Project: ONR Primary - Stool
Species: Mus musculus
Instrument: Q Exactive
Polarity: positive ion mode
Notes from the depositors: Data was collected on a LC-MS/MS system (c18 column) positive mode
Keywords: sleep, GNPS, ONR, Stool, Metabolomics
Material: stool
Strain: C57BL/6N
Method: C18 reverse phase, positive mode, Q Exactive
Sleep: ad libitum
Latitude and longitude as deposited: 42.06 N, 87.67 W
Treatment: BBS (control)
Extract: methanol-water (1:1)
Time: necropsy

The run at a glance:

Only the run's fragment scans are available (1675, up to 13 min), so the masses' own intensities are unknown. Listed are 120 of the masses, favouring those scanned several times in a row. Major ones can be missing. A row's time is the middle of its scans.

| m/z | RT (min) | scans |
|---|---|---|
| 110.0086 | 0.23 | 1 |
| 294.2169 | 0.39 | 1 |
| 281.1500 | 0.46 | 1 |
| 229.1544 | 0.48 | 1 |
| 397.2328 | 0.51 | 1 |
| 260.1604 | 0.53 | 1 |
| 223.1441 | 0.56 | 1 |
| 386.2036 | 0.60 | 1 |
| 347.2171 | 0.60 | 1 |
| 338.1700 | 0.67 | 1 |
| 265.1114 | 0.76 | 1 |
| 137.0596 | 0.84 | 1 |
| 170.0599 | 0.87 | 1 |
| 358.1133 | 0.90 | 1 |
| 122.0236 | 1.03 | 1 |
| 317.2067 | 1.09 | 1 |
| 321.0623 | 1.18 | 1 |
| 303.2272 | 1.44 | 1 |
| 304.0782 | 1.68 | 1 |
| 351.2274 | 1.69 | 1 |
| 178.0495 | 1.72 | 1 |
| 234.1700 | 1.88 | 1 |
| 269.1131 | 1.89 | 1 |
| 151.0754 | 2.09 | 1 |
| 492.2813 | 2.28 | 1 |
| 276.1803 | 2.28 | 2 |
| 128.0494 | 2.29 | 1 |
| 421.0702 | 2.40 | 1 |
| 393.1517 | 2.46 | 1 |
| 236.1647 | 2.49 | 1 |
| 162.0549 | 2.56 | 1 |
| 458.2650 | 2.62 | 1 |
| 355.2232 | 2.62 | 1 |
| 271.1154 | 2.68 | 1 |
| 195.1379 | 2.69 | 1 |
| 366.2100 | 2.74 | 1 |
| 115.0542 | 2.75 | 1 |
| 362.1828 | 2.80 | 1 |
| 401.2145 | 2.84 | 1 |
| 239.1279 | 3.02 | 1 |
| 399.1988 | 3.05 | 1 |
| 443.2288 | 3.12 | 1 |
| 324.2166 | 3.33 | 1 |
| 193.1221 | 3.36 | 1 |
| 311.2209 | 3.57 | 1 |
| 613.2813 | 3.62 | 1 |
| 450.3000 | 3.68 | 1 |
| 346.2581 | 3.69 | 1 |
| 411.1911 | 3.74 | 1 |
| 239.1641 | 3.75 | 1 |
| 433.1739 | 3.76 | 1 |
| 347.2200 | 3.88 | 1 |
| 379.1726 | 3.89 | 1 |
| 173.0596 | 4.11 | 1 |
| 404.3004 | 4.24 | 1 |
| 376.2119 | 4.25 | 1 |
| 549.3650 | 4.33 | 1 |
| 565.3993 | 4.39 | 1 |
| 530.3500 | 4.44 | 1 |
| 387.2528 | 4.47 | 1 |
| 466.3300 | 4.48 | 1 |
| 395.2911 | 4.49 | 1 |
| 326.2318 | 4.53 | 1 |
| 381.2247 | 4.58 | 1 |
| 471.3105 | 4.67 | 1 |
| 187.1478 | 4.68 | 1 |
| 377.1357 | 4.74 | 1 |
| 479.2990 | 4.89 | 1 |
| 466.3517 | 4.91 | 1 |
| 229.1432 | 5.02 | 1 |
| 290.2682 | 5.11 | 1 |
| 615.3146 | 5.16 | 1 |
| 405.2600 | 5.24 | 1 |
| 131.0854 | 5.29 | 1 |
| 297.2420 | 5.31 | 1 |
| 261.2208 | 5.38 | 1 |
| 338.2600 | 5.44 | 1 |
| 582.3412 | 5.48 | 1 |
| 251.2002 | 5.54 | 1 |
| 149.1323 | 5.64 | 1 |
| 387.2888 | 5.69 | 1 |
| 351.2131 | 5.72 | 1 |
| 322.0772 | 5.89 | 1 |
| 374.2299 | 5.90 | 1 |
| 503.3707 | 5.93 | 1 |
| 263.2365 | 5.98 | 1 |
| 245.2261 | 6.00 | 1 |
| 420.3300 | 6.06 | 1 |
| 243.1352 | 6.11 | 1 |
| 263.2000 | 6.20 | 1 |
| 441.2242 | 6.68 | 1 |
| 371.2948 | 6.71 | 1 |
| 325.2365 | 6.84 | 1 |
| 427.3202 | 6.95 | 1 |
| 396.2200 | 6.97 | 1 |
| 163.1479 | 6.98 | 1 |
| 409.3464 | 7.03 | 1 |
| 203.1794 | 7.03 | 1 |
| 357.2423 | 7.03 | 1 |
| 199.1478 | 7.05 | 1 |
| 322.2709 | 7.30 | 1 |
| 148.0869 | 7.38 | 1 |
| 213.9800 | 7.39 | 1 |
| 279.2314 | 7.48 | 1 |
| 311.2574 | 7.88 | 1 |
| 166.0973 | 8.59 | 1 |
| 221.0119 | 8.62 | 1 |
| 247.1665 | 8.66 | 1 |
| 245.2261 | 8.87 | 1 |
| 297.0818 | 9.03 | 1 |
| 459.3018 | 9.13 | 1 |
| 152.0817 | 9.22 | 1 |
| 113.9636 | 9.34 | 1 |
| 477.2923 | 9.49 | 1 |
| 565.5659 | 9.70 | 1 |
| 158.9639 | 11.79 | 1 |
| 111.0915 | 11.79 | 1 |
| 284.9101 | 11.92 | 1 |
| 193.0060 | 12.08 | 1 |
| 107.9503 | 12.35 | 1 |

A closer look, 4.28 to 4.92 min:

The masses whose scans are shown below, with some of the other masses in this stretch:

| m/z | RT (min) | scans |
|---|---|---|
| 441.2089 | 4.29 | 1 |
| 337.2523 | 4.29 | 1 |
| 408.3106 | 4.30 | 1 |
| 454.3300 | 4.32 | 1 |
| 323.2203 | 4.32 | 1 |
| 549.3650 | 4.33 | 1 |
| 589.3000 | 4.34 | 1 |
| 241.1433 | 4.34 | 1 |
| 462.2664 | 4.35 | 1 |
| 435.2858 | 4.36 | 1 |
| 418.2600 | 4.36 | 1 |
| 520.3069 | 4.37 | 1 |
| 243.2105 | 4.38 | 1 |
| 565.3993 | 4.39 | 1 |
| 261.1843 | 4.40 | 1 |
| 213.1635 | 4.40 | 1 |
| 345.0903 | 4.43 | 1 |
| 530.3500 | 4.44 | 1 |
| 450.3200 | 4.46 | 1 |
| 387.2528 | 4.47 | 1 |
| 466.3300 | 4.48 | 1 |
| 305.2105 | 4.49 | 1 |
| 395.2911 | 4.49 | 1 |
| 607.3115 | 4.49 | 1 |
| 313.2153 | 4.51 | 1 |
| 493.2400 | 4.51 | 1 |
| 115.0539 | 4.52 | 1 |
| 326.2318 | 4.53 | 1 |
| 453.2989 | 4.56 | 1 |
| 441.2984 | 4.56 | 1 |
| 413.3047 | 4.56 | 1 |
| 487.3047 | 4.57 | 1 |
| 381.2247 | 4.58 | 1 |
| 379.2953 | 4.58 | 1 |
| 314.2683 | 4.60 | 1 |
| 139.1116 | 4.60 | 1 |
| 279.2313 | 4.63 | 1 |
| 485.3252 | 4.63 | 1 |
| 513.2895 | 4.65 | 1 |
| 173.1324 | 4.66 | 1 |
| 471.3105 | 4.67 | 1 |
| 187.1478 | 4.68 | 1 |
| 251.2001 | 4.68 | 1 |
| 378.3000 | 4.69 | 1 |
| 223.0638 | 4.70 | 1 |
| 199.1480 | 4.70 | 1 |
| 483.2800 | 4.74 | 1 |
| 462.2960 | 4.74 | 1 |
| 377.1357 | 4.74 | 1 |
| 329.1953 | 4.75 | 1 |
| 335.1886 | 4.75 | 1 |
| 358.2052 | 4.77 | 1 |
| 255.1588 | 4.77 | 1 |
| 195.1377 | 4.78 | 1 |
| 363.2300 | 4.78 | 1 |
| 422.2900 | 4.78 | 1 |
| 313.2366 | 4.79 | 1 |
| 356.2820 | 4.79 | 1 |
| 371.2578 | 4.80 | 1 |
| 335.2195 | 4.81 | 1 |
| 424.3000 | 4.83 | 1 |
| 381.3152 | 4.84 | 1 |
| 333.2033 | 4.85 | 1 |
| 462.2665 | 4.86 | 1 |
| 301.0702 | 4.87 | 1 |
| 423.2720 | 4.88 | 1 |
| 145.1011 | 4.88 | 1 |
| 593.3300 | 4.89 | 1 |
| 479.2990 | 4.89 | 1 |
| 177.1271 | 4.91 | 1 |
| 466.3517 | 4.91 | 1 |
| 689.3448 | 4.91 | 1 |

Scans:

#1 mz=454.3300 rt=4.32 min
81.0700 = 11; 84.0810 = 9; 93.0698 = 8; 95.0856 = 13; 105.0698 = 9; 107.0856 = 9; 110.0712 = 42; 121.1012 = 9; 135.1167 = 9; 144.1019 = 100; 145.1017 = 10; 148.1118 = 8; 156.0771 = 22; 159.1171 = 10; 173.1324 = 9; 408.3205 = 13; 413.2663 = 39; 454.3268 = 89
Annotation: Low-mass fragments fit 173.1324 C13H17+, 159.1171 C12H15+, 148.1118 C10H14N+, 145.1017 C11H13+, 144.1019 C7H14NO2+, 135.1167 C10H15+, 121.1012 C9H13+, 110.0712 C5H8N3+, 107.0856 C8H11+, 105.0698 C8H9+, 95.0856 C7H11+, 93.0698 C7H9+, 84.0810 C5H10N+, 81.0700 C6H9+. No confident formula. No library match.

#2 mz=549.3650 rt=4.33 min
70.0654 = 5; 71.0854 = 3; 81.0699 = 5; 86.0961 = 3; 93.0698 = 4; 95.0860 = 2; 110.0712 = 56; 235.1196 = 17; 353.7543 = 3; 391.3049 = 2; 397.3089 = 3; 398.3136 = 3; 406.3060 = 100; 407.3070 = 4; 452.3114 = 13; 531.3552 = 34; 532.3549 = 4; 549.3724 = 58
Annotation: Precursor loses H2O to 531.3552. Low-mass fragments fit 110.0712 C5H8N3+. Tentative formulas, best first: C29H49N4O6+, score 0.23. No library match.

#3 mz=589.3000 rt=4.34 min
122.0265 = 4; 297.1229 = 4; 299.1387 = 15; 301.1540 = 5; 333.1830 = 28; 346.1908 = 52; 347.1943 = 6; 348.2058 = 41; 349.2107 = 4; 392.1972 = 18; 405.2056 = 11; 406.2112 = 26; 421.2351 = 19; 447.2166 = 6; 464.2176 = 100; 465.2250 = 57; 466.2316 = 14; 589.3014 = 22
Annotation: Likely formula C33H40N4O6 ([M+H]+, ion C33H41N4O6+). (p = 0.83). Likely class: Tetrapyrroles and derivatives.
Chance of each structure for C33H40N4O6 [M+H]+:
  CC=C1C(=CC2=NC(=Cc3[nH]c(CC4NC(=O)C(CC)=C4C)c(C)c3CCC(=O)O)C(CCC(=O)O)=C2C)NC(=O)C1C (in silico): 0.10
  other: 0.90
Peaks:
  m/z 299.1387 C17H19N2O3+
  m/z 301.1540 C17H21N2O3+
  m/z 333.1830 C21H23N3O+•
  m/z 346.1908 C22H24N3O+
  m/z 348.2058 C22H26N3O+
  m/z 392.1972 C23H26N3O3+
  m/z 405.2056 C26H29O4+
  m/z 406.2112 C24H28N3O3+
  m/z 447.2166 C28H31O5+
  m/z 464.2176 C26H30N3O5+
  m/z 466.2316 C26H32N3O5+
  m/z 589.3014 C33H41N4O6+ precursor

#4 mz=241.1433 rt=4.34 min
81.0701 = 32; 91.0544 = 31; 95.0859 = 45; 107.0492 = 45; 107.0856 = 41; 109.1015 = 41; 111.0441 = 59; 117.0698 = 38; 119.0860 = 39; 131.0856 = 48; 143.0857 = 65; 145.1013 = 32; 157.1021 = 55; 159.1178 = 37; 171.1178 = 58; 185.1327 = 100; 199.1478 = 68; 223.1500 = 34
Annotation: Likely formula C13H20O4 ([M+H]+, ion C13H21O4+). This scan alone may not settle the call. (p = 0.85).
Peaks:
  m/z 81.0701 C6H9+
  m/z 91.0544 C7H7+
  m/z 95.0859 C7H11+
  m/z 107.0492 C7H7O+
  m/z 107.0856 C8H11+
  m/z 109.1015 C8H13+
  m/z 111.0441 C6H7O2+
  m/z 117.0698 C9H9+
  m/z 119.0860 C9H11+
  m/z 131.0856 C10H11+
  m/z 143.0857 C11H11+
  m/z 145.1013 C11H13+

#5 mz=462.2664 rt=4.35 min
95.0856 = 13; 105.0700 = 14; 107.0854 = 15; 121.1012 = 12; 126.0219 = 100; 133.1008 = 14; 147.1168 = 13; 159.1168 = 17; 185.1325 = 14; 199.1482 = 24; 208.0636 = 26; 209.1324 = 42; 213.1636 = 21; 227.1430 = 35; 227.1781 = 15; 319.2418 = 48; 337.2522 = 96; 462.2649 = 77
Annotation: Ion formula probably C26H40NO4S+. (p = 0.64).
Peaks:
  m/z 95.0856 C7H11+
  m/z 105.0700 C8H9+
  m/z 107.0854 C8H11+
  m/z 121.1012 C9H13+
  m/z 126.0219 C2H8NO3S+
  m/z 133.1008 C10H13+
  m/z 147.1168 C11H15+
  m/z 159.1168 C12H15+
  m/z 185.1325 C14H17+
  m/z 199.1482 C15H19+
  m/z 208.0636 C7H14NO4S+
  m/z 209.1324 C16H17+
  m/z 213.1636 C16H21+
  m/z 227.1430 C16H19O+
  m/z 319.2418 C24H31+
  m/z 337.2522 C24H33O+
  m/z 462.2649 C26H40NO4S+ precursor

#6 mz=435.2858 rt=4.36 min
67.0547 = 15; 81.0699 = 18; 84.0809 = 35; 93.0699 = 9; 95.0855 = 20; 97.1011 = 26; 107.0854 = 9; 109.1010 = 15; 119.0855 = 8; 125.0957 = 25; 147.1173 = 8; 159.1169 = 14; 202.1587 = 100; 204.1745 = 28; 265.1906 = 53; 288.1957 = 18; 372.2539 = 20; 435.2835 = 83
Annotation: Tentative formulas, best first: C24H39N2O5+, score 0.68. If right, neutral C24H38N2O5, [M+H]+. Under C24H39N2O5+: fragments: 372.2539 C23H34NO3+, 288.1957 C18H26NO2+, 265.1906 C15H25N2O2+, 204.1745 C14H22N+, 202.1587 C14H20N+, 159.1169 C12H15+, 147.1173 C11H15+, 125.0957 C8H13O+, 119.0855 C9H11+, 109.1010 C8H13+, 107.0854 C8H11+, 97.1011 C7H13+, 95.0855 C7H11+, 93.0699 C7H9+, 84.0809 C5H10N+, 81.0699 C6H9+, 67.0547 C5H7+. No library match.

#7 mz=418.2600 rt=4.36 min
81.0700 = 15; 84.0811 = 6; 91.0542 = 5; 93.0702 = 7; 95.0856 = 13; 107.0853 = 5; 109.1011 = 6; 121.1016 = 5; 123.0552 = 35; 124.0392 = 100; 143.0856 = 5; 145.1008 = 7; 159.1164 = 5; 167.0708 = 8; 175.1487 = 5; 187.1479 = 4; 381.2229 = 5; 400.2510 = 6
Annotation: Likely formula C21H39NO5S ([M+H]+, ion C21H40NO5S+). This scan alone may not settle the call. (p = 0.78).
Peaks:
  m/z 81.0700 C6H9+
  m/z 84.0811 C5H10N+
  m/z 91.0542 C7H7+
  m/z 93.0702 C7H9+
  m/z 95.0856 C7H11+
  m/z 107.0853 C8H11+
  m/z 109.1011 C8H13+
  m/z 121.1016 C9H13+
  m/z 124.0392 C6H6NO2+
  m/z 143.0856 C11H11+
  m/z 145.1008 C11H13+
  m/z 159.1164 C12H15+
  m/z 167.0708 C9H11O3+
  m/z 175.1487 C13H19+
  m/z 187.1479 C14H19+
  m/z 400.2510 C21H38NO4S+ (H2O lost)

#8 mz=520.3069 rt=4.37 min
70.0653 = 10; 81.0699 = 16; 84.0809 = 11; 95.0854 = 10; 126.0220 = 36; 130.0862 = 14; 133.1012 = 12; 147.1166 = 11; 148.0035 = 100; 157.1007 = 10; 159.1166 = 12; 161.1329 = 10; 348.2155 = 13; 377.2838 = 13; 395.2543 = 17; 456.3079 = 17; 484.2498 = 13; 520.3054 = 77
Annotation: Likely formula C27H47NO5S ([M+Na]+, ion C27H47NNaO5S+). This scan alone may not settle the call. (p = 0.87).
Chance of each structure for C27H47NO5S [M+Na]+:
  CC(CCC(=O)NCCS(=O)(=O)O)C1CCC2C1(C)CCC1C3(C)CCCCC3CC(O)C12C: 0.08
  COC1CCC2(C)C(CCC3C2CCC2(C)C(C(C)CCC(=O)NCCS(=O)(=O)O)CCC32)C1 (in silico): 0.06
  CC1CCC2(C)C(C1)CC(O)C1C2CCC2(C)C(C(C)CCC(=O)NCCS(=O)(=O)O)CCC12: 0.04
  CC(CCCC(=O)NCCS(=O)(=O)O)C1CCC2C3CCC4CC(O)CCC4(C)C3CCC12C (in silico): 0.04
  CC(CCC(=O)NCCS(=O)(=O)O)C1CCC2C3CC(C)C4CC(O)CCC4(C)C3CCC12C: 0.04
  other: 0.74
Peaks:
  m/z 70.0653 C4H8N+
  m/z 81.0699 C6H9+
  m/z 84.0809 C5H10N+
  m/z 95.0854 C7H11+
  m/z 126.0220 C2H8NO3S+
  m/z 130.0862 C6H12NO2+
  m/z 133.1012 C10H13+
  m/z 147.1166 C11H15+
  m/z 157.1007 C12H13+
  m/z 159.1166 C12H15+
  m/z 161.1329 C12H17+
  m/z 377.2838 C22H42NaOS+
  m/z 456.3079 C26H43NNaO4+ (CH4OS lost)
  m/z 520.3054 C27H47NNaO5S+ precursor

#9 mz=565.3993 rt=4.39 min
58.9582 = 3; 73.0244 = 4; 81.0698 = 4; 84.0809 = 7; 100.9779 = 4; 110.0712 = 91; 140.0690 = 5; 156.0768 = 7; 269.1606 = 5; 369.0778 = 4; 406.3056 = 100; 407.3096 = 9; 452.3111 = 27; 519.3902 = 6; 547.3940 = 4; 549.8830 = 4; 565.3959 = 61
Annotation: Low-mass fragments fit 156.0768 C6H10N3O2+, 110.0712 C5H8N3+, 84.0809 C5H10N+. No confident formula. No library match.

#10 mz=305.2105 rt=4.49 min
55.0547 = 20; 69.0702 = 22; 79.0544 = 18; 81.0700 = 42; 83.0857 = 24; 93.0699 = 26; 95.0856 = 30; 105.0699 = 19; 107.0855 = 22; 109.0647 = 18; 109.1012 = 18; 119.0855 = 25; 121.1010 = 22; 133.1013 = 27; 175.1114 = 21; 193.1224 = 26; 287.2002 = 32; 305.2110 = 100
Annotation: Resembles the [M+H-H2O]+ spectrum of FA 18:4;O (m/z 275.2006); the precursor differs by +CH2O. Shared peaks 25, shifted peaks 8. Ion formula C19H29O3+. The link is tentative.
Peaks:
  m/z 55.0547 C4H7+
  m/z 69.0702 C5H9+
  m/z 79.0544 C6H7+
  m/z 81.0700 C6H9+
  m/z 83.0857 C6H11+
  m/z 93.0699 C7H9+
  m/z 95.0856 C7H11+
  m/z 105.0699 C8H9+
  m/z 107.0855 C8H11+
  m/z 109.0647 C7H9O+
  m/z 109.1012 C8H13+
  m/z 119.0855 C9H11+
  m/z 121.1010 C9H13+
  m/z 133.1013 C10H13+
  m/z 175.1114 C12H15O+
  m/z 193.1224 C12H17O2+
  m/z 287.2002 C19H27O2+ (H2O lost)
  m/z 305.2110 C19H29O3+ precursor

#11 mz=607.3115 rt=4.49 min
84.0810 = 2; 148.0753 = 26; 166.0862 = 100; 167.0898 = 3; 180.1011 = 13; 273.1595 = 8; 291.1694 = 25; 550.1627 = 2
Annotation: The ion is C33H43N4O7+. (p = 0.97). Likely class: Tetrapyrroles and derivatives.
Peaks:
  m/z 148.0753 C9H10NO+
  m/z 166.0862 C9H12NO2+
  m/z 180.1011 C10H14NO2+
  m/z 273.1595 C16H21N2O2+
  m/z 291.1694 C16H23N2O3+

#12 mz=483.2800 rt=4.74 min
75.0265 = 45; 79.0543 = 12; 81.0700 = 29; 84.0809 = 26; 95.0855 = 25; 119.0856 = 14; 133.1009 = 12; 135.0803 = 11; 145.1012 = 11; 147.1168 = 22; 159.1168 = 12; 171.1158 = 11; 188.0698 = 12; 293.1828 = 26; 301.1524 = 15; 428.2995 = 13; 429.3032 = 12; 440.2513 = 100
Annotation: Low-mass fragments fit 159.1168 C12H15+, 147.1168 C11H15+, 145.1012 C11H13+, 135.0803 C9H11O+, 133.1009 C10H13+, 119.0856 C9H11+, 95.0855 C7H11+, 84.0809 C5H10N+, 81.0700 C6H9+, 79.0543 C6H7+. No confident formula. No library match.

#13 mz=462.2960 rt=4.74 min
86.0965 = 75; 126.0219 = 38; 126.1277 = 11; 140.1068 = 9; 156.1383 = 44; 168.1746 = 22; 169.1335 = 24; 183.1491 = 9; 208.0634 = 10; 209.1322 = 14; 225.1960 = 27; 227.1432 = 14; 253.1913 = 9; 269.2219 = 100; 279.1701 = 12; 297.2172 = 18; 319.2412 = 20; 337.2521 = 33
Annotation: Likely formula C25H39N3O5 ([M+H]+, ion C25H40N3O5+). This scan alone may not settle the call. (p = 0.70).
Peaks:
  m/z 86.0965 C5H12N+
  m/z 126.1277 C8H16N+
  m/z 140.1068 C8H14NO+
  m/z 156.1383 C9H18NO+
  m/z 168.1746 C11H22N+
  m/z 169.1335 C9H17N2O+
  m/z 183.1491 C10H19N2O+
  m/z 208.0634 C13H8N2O+•
  m/z 209.1322 C16H17+
  m/z 225.1960 C13H25N2O+
  m/z 227.1432 C16H19O+
  m/z 253.1913 C14H25N2O2+
  m/z 269.2219 C15H29N2O2+
  m/z 279.1701 C15H23N2O3+
  m/z 297.2172 C16H29N2O3+
  m/z 319.2412 C24H31+
  m/z 337.2521 C24H33O+

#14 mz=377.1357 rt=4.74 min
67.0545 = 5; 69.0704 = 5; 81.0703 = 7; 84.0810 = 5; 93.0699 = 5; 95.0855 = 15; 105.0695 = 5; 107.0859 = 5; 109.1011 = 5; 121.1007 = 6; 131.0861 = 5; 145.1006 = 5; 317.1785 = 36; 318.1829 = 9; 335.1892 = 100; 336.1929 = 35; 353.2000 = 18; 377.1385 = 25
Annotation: The ion is C21H22NaO5+. This scan alone may not settle the call. Some main peaks are unassigned, so the spectrum may be mixed.

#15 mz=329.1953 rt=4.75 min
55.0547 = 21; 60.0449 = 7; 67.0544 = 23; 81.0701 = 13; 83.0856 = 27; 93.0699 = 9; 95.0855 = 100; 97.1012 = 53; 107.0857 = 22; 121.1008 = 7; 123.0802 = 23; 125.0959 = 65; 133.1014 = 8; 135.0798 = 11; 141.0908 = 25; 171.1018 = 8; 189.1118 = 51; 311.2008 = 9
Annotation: Likely formula C17H28O6 ([M+H]+, ion C17H29O6+). (p = 0.79).
Peaks:
  m/z 55.0547 C4H7+
  m/z 67.0544 C5H7+
  m/z 81.0701 C6H9+
  m/z 83.0856 C6H11+
  m/z 93.0699 C7H9+
  m/z 95.0855 C7H11+
  m/z 97.1012 C7H13+
  m/z 107.0857 C8H11+
  m/z 121.1008 C9H13+
  m/z 123.0802 C8H11O+
  m/z 125.0959 C8H13O+
  m/z 133.1014 C10H13+
  m/z 135.0798 C9H11O+
  m/z 141.0908 C8H13O2+
  m/z 171.1018 C9H15O3+
  m/z 189.1118 C9H17O4+

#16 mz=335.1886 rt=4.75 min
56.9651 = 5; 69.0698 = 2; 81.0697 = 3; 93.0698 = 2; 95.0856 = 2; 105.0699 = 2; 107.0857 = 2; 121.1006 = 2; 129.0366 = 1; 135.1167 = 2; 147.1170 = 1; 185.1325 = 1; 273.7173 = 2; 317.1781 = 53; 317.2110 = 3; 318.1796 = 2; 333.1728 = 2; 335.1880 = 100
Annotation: Ion formula probably C19H28ClN2O+. This scan alone may not settle the call. (p = 0.82).
Peaks:
  m/z 81.0697 C6H9+
  m/z 93.0698 C7H9+
  m/z 105.0699 C8H9+
  m/z 135.1167 C10H15+
  m/z 317.1781 C19H26ClN2+ (H2O lost)
  m/z 335.1880 C19H28ClN2O+ precursor

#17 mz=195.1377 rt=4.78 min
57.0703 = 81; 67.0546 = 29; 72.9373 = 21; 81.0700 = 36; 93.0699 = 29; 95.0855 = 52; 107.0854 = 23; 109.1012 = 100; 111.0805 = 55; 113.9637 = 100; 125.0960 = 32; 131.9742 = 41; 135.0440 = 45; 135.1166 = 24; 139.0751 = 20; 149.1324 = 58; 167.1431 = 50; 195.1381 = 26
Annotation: Likely formula C12H18O2 ([M+H]+, ion C12H19O2+). (p = 0.73).
Peaks:
  m/z 57.0703 C4H9+
  m/z 67.0546 C5H7+
  m/z 81.0700 C6H9+
  m/z 93.0699 C7H9+
  m/z 95.0855 C7H11+
  m/z 107.0854 C8H11+ (C4H8O2 lost)
  m/z 109.1012 C8H13+ (C4H6O2 lost)
  m/z 111.0805 C7H11O+ (C5H8O lost)
  m/z 125.0960 C8H13O+ (C4H6O lost)
  m/z 135.1166 C10H15+ (C2H4O2 lost)
  m/z 139.0751 C8H11O2+ (C4H8 lost)
  m/z 149.1324 C11H17+ (CH2O2 lost)
  m/z 167.1431 C11H19O+ (CO lost)
  m/z 195.1381 C12H19O2+ precursor

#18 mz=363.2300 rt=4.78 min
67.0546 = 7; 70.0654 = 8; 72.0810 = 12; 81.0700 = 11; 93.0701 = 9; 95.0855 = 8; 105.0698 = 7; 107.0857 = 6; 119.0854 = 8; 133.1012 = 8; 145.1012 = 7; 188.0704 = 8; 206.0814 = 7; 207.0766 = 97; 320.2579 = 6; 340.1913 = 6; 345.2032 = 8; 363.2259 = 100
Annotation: Low-mass fragments fit 145.1012 C11H13+, 133.1012 C10H13+, 119.0854 C9H11+, 107.0857 C8H11+, 105.0698 C8H9+, 95.0855 C7H11+, 93.0701 C7H9+, 81.0700 C6H9+, 72.0810 C4H10N+, 70.0654 C4H8N+, 67.0546 C5H7+. No confident formula. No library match.

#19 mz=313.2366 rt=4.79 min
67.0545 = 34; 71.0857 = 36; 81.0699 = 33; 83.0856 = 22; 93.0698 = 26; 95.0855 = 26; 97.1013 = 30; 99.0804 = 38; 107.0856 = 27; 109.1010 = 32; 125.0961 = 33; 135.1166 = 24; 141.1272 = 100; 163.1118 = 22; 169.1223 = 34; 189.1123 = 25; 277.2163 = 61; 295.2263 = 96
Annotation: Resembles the [M+H-H2O]+ spectrum of 8-hydroxy-8-(3-octyloxiran-2-yl)octanoic acid (CCCCCCCCC1OC1C(O)CCCCCCC(=O)O, m/z 297.2424); the precursor differs by +O. 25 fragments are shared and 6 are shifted. Ion formula C18H33O4+. The formula is firmer than the structure.
Peaks:
  m/z 67.0545 C5H7+
  m/z 71.0857 C5H11+
  m/z 81.0699 C6H9+
  m/z 83.0856 C6H11+
  m/z 93.0698 C7H9+
  m/z 95.0855 C7H11+
  m/z 97.1013 C7H13+
  m/z 99.0804 C6H11O+
  m/z 107.0856 C8H11+
  m/z 109.1010 C8H13+
  m/z 125.0961 C8H13O+
  m/z 135.1166 C10H15+
  m/z 141.1272 C9H17O+
  m/z 163.1118 C11H15O+
  m/z 277.2163 C18H29O2+ (2 H2O lost)
  m/z 295.2263 C18H31O3+ (H2O lost)

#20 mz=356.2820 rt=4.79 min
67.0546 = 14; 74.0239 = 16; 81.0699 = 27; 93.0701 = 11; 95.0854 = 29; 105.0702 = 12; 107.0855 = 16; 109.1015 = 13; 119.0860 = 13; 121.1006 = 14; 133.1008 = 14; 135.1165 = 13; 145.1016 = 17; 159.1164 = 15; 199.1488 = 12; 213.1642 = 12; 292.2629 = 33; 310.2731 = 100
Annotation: Low-mass fragments fit 145.1016 C11H13+, 135.1165 C10H15+, 133.1008 C10H13+, 121.1006 C9H13+, 119.0860 C9H11+, 109.1015 C8H13+, 107.0855 C8H11+, 105.0702 C8H9+, 95.0854 C7H11+, 93.0701 C7H9+, 81.0699 C6H9+, 74.0239 C2H4NO2+, 67.0546 C5H7+. No confident formula. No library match.

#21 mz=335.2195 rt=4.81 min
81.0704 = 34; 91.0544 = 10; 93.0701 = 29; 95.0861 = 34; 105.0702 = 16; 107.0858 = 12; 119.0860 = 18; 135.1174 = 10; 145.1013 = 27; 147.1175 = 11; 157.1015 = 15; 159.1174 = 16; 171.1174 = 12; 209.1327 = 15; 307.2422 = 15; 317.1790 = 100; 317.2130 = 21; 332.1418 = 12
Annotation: The ion is C18H32NaO4+. Another ion of the same compound would help confirm this. (p = 0.98).
Peaks:
  m/z 81.0704 C6H9+
  m/z 91.0544 C7H7+
  m/z 93.0701 C7H9+
  m/z 95.0861 C7H11+
  m/z 105.0702 C8H9+
  m/z 107.0858 C8H11+
  m/z 119.0860 C9H11+
  m/z 135.1174 C10H15+
  m/z 145.1013 C11H13+
  m/z 147.1175 C11H15+
  m/z 157.1015 C12H13+
  m/z 159.1174 C12H15+
  m/z 171.1174 C13H15+

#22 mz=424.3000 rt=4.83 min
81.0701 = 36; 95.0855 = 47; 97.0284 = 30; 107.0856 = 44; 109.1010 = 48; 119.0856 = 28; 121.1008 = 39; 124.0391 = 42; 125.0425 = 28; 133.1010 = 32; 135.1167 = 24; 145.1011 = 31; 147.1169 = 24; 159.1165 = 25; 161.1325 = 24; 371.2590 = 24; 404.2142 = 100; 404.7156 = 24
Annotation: Low-mass fragments fit 161.1325 C12H17+, 159.1165 C12H15+, 147.1169 C11H15+, 145.1011 C11H13+, 135.1167 C10H15+, 133.1010 C10H13+, 124.0391 C6H6NO2+, 121.1008 C9H13+, 119.0856 C9H11+, 109.1010 C8H13+, 107.0856 C8H11+, 97.0284 C5H5O2+, 95.0855 C7H11+, 81.0701 C6H9+. No confident formula. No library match.

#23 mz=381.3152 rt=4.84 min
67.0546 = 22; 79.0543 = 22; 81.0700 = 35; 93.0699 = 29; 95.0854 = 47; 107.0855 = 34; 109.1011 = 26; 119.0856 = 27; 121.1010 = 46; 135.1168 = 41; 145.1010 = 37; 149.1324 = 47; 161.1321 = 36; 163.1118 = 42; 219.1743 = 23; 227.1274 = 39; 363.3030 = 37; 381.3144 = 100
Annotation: Ion formula probably C27H41O+. (p = 0.89). Likely class: Steroids and steroid derivatives. This scan alone may not settle the call.
Chance of each structure:
  CC(C=CC1CC1C)C1CCC2C3=CC=C4CC(O)CCC4(C)C3CCC21C as [M+H]+: 0.04
  C=C(C)CC=CC(C)C1CCC2C3=CC=C4CC(O)CCC4(C)C3CCC21C as [M+H]+: 0.04
  Secalciferol, C=C1CCC(O)CC1=CC=C1CCCC2(C)C1CCC2C(C)CCC(O)C(C)(C)O as [M+H-2H2O]+: 0.04
  CC(CCC(O)C(C)(C)O)C1CCC2C3=CC=C4CC(O)CCC4(C)C3CCC21C as [M+H-2H2O]+: 0.03
  other: 0.85
Peaks:
  m/z 67.0546 C5H7+
  m/z 79.0543 C6H7+
  m/z 81.0700 C6H9+
  m/z 93.0699 C7H9+
  m/z 95.0854 C7H11+
  m/z 107.0855 C8H11+
  m/z 109.1011 C8H13+
  m/z 119.0856 C9H11+
  m/z 121.1010 C9H13+
  m/z 135.1168 C10H15+
  m/z 145.1010 C11H13+
  m/z 149.1324 C11H17+
  m/z 161.1321 C12H17+
  m/z 163.1118 C11H15O+
  m/z 219.1743 C15H23O+
  m/z 363.3030 C27H39+ (H2O lost)
  m/z 381.3144 C27H41O+ precursor

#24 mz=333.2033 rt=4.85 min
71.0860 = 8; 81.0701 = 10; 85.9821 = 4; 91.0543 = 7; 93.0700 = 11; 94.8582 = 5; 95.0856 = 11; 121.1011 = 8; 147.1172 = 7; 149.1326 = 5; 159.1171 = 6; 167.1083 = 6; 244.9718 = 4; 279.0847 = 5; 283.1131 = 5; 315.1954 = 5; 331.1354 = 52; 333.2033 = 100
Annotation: Ion formula probably C18H30NaO4+. This scan alone may not settle the call. (p = 0.79).
Peaks:
  m/z 71.0860 C5H11+
  m/z 81.0701 C6H9+
  m/z 91.0543 C7H7+
  m/z 93.0700 C7H9+
  m/z 95.0856 C7H11+
  m/z 121.1011 C9H13+
  m/z 147.1172 C11H15+
  m/z 149.1326 C11H17+
  m/z 159.1171 C12H15+
  m/z 333.2033 C18H30NaO4+ precursor

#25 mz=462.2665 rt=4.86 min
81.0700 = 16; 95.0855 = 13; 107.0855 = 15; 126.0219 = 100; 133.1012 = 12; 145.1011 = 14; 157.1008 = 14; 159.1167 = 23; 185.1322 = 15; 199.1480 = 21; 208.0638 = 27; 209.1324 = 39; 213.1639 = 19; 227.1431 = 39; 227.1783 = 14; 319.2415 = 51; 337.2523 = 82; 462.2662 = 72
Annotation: Ion formula probably C26H40NO4S+. (p = 0.64).
Peaks:
  m/z 81.0700 C6H9+
  m/z 95.0855 C7H11+
  m/z 107.0855 C8H11+
  m/z 126.0219 C2H8NO3S+
  m/z 133.1012 C10H13+
  m/z 145.1011 C11H13+
  m/z 157.1008 C12H13+
  m/z 159.1167 C12H15+
  m/z 185.1322 C14H17+
  m/z 199.1480 C15H19+
  m/z 208.0638 C7H14NO4S+
  m/z 209.1324 C16H17+
  m/z 213.1639 C16H21+
  m/z 227.1431 C16H19O+
  m/z 227.1783 C17H23+
  m/z 319.2415 C24H31+
  m/z 337.2523 C24H33O+
  m/z 462.2662 C26H40NO4S+ precursor

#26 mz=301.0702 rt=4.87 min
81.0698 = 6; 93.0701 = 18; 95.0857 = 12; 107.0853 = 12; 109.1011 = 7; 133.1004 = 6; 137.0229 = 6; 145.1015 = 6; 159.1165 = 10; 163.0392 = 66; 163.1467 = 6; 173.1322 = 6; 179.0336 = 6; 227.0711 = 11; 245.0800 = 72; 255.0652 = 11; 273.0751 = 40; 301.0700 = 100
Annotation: The ion is C16H13O6+. (p = 0.99).
Peaks:
  m/z 137.0229 C7H5O3+
  m/z 163.0392 C9H7O3+
  m/z 179.0336 C9H7O4+
  m/z 227.0711 C14H11O3+ (C2H2O3 lost)
  m/z 245.0800 C14H13O4+ (C2O2 lost)
  m/z 255.0652 C15H11O4+ (CH2O2 lost)
  m/z 273.0751 C15H13O5+ (CO lost)
  m/z 301.0700 C16H13O6+ precursor

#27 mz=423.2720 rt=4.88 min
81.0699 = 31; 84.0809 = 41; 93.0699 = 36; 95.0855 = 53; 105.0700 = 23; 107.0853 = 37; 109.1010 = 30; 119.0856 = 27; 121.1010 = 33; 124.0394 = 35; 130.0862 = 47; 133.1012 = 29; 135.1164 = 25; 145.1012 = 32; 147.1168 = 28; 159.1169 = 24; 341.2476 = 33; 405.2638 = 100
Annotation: Low-mass fragments fit 159.1169 C12H15+, 147.1168 C11H15+, 145.1012 C11H13+, 135.1164 C10H15+, 133.1012 C10H13+, 130.0862 C6H12NO2+, 124.0394 C6H6NO2+, 121.1010 C9H13+, 119.0856 C9H11+, 109.1010 C8H13+, 107.0853 C8H11+, 105.0700 C8H9+, 95.0855 C7H11+, 93.0699 C7H9+, 84.0809 C5H10N+, 81.0699 C6H9+. No confident formula. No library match.

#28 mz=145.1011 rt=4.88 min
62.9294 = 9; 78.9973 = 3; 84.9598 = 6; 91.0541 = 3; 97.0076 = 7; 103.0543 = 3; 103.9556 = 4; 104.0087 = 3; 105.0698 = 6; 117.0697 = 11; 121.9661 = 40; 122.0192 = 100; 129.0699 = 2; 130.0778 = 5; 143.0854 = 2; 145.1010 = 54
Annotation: The ion is C11H13+. This scan alone may not settle the call. Some main peaks are unassigned, so the spectrum may be mixed.

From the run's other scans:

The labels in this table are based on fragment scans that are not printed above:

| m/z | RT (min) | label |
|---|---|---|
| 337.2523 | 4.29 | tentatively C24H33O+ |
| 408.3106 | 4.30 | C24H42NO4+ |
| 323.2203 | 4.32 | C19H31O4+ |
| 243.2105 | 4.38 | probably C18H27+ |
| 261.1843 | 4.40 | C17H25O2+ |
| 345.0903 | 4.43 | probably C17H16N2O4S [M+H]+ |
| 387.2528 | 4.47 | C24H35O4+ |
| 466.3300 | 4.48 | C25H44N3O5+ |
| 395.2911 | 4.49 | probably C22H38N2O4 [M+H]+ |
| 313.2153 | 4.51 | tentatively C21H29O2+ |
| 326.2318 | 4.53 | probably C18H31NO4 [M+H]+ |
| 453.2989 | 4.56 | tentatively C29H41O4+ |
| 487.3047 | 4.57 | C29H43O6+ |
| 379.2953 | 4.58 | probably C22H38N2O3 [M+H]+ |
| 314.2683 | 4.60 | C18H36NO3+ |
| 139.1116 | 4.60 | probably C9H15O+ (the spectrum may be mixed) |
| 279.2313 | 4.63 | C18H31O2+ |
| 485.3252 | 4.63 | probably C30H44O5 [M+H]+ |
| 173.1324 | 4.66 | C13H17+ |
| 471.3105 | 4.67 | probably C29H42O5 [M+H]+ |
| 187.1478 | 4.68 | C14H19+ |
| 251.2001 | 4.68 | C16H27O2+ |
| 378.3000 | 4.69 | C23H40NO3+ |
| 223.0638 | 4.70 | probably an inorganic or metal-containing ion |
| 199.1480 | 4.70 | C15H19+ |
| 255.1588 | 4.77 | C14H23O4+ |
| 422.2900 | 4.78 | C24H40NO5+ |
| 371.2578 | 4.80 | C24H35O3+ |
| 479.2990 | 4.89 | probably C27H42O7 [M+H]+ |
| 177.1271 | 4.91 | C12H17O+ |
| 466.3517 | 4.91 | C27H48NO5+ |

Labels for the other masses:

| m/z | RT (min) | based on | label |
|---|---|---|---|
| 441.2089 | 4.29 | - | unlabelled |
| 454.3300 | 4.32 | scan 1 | unlabelled |
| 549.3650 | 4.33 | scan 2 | unlabelled |
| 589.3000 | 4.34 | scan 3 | probably C33H40N4O6 [M+H]+ |
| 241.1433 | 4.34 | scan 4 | probably C13H20O4 [M+H]+ |
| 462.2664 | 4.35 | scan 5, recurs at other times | tentatively C26H40NO4S+ (perhaps background, or a peak's tail) |
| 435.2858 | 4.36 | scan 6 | unlabelled |
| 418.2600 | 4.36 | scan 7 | probably C21H39NO5S [M+H]+ |
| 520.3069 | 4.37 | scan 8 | probably C27H47NO5S [M+Na]+ |
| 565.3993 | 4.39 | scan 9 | unlabelled |
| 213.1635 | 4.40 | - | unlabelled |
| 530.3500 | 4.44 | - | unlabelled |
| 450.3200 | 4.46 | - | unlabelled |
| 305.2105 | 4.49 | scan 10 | C19H29O3+ |
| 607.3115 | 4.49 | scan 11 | C33H43N4O7+ |
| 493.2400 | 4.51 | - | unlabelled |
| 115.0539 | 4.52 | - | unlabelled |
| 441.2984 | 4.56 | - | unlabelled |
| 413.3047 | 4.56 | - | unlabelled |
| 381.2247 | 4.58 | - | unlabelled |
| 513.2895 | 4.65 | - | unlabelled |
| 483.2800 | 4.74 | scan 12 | unlabelled |
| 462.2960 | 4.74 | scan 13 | probably C25H39N3O5 [M+H]+ |
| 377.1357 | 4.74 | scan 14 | probably C21H22NaO5+ (the spectrum may be mixed) |
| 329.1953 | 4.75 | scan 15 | probably C17H28O6 [M+H]+ |
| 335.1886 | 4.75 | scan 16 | tentatively C19H28ClN2O+ |
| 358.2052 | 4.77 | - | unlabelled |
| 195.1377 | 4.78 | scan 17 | probably C12H18O2 [M+H]+ |
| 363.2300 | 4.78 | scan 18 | unlabelled |
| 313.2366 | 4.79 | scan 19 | C18H33O4+ |
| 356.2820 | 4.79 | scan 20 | unlabelled |
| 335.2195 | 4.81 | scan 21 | probably C18H32NaO4+ |
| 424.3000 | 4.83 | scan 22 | unlabelled |
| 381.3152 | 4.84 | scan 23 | tentatively C27H41O+ |
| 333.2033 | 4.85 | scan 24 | tentatively C18H30NaO4+ |
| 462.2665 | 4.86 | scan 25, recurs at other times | tentatively C26H40NO4S+ (perhaps background, or a peak's tail) |
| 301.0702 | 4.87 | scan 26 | C16H13O6+ |
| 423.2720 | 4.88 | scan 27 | unlabelled |
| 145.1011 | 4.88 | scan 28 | probably C11H13+ (the spectrum may be mixed) |
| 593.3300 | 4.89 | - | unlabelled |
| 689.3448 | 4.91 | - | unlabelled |